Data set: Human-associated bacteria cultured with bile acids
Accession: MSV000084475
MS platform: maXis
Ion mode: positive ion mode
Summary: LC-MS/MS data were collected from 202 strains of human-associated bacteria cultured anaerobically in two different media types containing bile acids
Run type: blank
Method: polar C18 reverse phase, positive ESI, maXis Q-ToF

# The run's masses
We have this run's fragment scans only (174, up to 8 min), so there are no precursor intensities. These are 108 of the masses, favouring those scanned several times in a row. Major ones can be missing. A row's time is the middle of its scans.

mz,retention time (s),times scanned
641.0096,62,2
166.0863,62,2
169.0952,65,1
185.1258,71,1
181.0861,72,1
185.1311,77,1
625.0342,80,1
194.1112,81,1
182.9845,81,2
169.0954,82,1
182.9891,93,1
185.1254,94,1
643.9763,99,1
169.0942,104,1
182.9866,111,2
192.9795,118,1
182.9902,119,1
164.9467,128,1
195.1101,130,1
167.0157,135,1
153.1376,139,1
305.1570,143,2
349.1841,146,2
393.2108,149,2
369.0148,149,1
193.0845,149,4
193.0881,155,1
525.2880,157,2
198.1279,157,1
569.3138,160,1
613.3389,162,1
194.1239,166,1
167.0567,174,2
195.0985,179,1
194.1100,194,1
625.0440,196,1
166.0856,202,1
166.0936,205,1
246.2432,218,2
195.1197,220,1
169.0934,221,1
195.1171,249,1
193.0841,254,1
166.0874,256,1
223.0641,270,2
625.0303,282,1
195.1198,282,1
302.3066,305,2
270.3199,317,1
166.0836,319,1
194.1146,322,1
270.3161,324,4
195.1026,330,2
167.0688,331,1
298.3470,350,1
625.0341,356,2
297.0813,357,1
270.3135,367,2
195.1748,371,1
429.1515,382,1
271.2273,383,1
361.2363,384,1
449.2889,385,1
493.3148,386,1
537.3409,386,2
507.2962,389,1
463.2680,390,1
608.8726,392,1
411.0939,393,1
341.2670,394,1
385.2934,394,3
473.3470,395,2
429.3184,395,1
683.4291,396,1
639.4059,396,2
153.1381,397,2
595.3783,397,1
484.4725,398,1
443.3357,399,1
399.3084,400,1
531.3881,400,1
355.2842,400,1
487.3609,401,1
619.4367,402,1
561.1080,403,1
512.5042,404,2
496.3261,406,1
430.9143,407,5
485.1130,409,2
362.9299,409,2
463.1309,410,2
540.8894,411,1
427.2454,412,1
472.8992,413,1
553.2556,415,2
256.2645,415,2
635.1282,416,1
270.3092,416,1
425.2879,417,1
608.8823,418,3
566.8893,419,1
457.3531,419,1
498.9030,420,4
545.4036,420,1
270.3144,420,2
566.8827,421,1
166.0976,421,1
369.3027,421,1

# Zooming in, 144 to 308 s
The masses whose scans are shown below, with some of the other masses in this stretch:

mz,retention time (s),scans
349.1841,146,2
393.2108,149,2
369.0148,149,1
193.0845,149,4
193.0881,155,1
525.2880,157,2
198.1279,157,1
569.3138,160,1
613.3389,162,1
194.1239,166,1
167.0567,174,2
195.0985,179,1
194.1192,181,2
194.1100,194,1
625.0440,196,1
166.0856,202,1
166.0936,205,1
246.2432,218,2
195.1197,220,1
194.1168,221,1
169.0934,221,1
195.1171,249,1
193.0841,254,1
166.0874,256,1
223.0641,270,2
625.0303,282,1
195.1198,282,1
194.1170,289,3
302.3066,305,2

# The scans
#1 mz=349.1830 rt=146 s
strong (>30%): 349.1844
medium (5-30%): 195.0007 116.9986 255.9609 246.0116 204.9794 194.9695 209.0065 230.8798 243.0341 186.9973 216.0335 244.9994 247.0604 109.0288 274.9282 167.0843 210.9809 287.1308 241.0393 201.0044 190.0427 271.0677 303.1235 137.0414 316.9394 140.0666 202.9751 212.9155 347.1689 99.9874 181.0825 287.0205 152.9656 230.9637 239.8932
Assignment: Ion formula probably C18H23F2N4O+. This scan alone may not settle the call.

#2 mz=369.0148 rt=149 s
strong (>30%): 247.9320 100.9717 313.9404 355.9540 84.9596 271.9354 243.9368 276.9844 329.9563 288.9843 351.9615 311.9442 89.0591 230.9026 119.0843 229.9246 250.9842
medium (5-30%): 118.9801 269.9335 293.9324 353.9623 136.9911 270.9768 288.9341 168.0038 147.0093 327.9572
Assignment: Reads as inorganic or metal-containing ion.

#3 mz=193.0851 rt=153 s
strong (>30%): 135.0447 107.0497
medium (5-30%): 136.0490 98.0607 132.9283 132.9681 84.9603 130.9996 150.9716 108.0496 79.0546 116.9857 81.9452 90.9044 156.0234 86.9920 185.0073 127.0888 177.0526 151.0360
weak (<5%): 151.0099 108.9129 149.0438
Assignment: Composition C11H13O3+; not identified further. This scan alone may not settle the call.
Fragment ions:
  m/z 135.0447 C8H7O2+
  m/z 107.0497 C7H7O+
  m/z 79.0546 C6H7+
Structure candidates for C11H12O3 [M+H]+, most likely first:
  25% Piperonyl acetone, CC(=O)CCc1ccc2c(c1)OCO2
  3% 2,2-dimethyl-4H-1,3-benzodioxine-6-carbaldehyde, CC1(C)OCc2cc(C=O)ccc2O1
  3% 2,2-dimethyl-5-phenyl-1,3-dioxolan-4-one, CC1(C)OC(=O)C(c2ccccc2)O1
  69% not listed

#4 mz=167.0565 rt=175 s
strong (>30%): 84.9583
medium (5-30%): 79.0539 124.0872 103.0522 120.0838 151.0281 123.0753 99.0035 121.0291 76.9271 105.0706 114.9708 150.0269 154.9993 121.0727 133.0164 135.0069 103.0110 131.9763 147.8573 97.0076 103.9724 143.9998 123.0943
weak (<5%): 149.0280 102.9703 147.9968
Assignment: Ion formula probably C6H15OS2+. Another ion of the same compound would help confirm this. Some main peaks are unassigned, so the spectrum may be mixed.

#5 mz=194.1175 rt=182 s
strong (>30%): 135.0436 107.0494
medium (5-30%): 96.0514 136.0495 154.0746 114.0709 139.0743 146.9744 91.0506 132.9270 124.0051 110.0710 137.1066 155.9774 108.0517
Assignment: Composition C11H16NO2+; not identified further. This scan alone may not settle the call.
Fragment ions:
  m/z 135.0436 C8H7O2+
  m/z 107.0494 C7H7O+

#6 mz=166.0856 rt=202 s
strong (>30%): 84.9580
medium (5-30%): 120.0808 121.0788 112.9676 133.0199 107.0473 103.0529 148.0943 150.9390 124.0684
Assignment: Ion formula probably C9H12NO2+. This scan alone may not settle the call. Some main peaks are unassigned, so the spectrum may be mixed.

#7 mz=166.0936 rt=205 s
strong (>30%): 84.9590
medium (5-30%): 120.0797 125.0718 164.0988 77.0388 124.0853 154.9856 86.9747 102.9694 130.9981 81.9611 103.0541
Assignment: No confident formula. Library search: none.

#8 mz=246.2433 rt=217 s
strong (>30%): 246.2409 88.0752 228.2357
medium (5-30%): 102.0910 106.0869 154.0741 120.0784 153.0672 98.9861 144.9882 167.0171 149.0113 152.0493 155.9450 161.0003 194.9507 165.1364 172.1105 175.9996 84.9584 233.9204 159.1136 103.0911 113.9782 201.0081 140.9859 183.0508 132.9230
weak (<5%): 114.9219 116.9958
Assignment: By mass alone: 106.0869 C4H12NO2+, 88.0752 C4H10NO+. No confident formula. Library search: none.

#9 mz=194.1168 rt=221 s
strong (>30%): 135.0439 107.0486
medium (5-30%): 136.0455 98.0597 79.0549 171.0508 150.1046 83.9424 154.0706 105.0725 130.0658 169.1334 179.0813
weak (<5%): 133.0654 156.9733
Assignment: Composition C11H16NO2+; not identified further. This scan alone may not settle the call.
Fragment ions:
  m/z 135.0439 C8H7O2+
  m/z 133.0654 C9H9O+
  m/z 130.0658 C9H8N+
  m/z 107.0486 C7H7O+
  m/z 98.0597 C5H8NO+
  m/z 79.0549 C6H7+

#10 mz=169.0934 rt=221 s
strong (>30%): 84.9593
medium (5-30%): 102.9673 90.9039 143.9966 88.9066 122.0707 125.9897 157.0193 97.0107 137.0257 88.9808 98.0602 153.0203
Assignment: By mass alone: 122.0707 C6H8N3+. No confident formula. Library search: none.

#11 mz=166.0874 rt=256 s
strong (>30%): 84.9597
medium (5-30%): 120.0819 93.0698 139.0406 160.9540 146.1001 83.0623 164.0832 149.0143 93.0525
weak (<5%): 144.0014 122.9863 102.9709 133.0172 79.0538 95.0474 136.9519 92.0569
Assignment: Ion formula probably C9H12NO2+. This scan alone may not settle the call. Some main peaks are unassigned, so the spectrum may be mixed.

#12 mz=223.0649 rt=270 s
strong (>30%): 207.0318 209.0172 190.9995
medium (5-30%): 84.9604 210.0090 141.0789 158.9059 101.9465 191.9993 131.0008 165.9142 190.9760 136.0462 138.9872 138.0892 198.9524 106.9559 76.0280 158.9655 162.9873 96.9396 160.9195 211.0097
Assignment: Ion formula probably C9H19S3+. This scan alone may not settle the call. Some main peaks are unassigned, so the spectrum may be mixed.

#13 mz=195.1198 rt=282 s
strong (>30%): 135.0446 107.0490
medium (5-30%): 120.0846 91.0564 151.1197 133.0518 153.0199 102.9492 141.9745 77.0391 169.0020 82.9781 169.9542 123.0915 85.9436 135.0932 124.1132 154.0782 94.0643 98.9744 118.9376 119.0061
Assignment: By mass alone: 77.0391 C6H5+. No confident formula. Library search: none.

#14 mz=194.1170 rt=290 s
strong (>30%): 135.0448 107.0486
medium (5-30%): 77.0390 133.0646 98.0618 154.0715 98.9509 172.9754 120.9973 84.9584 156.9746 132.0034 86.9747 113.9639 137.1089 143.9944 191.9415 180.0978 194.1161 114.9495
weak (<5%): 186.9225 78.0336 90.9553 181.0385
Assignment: Composition C11H16NO2+; not identified further. This scan alone may not settle the call.
Fragment ions:
  m/z 194.1161 C11H16NO2+ precursor
  m/z 135.0448 C8H7O2+
  m/z 133.0646 C9H9O+
  m/z 107.0486 C7H7O+
  m/z 78.0336 C5H4N+
  m/z 77.0390 C6H5+
Structure candidates for C11H16NO2 [M]+, most likely first:
  24% (4-carboxyphenyl)methyl-trimethylazanium, C[N+](C)(C)Cc1ccc(C(=O)O)cc1
  76% not listed

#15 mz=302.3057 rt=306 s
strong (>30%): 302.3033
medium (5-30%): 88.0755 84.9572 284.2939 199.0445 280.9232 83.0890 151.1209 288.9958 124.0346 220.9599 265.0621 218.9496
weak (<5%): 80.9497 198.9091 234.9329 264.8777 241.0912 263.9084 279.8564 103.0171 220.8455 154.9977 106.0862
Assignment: Composition C18H40NO2+; not identified further.

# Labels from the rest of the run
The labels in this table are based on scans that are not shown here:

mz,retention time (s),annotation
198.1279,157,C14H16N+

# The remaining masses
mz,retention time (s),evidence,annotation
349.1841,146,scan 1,tentatively C18H23F2N4O+
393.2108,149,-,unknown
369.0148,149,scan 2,probably an inorganic or metal-containing ion
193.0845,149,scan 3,probably C11H13O3+
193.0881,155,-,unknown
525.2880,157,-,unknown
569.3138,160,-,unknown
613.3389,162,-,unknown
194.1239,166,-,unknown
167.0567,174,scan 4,tentatively C6H15OS2+ (the spectrum may be mixed)
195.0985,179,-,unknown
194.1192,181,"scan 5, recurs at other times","probably C11H16NO2+ (perhaps background, or a peak's tail)"
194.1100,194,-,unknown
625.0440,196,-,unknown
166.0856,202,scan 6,tentatively C9H12NO2+ (the spectrum may be mixed)
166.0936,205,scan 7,unknown
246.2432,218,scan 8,unknown
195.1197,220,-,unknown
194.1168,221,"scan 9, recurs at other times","probably C11H16NO2+ (perhaps background, or a peak's tail)"
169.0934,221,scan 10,unknown
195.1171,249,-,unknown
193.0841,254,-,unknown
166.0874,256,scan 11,tentatively C9H12NO2+ (the spectrum may be mixed)
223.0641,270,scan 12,tentatively C9H19S3+ (the spectrum may be mixed)
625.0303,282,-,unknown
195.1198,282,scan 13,unknown
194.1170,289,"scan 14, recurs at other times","probably C11H16NO2+ (perhaps background, or a peak's tail)"
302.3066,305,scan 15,probably C18H40NO2+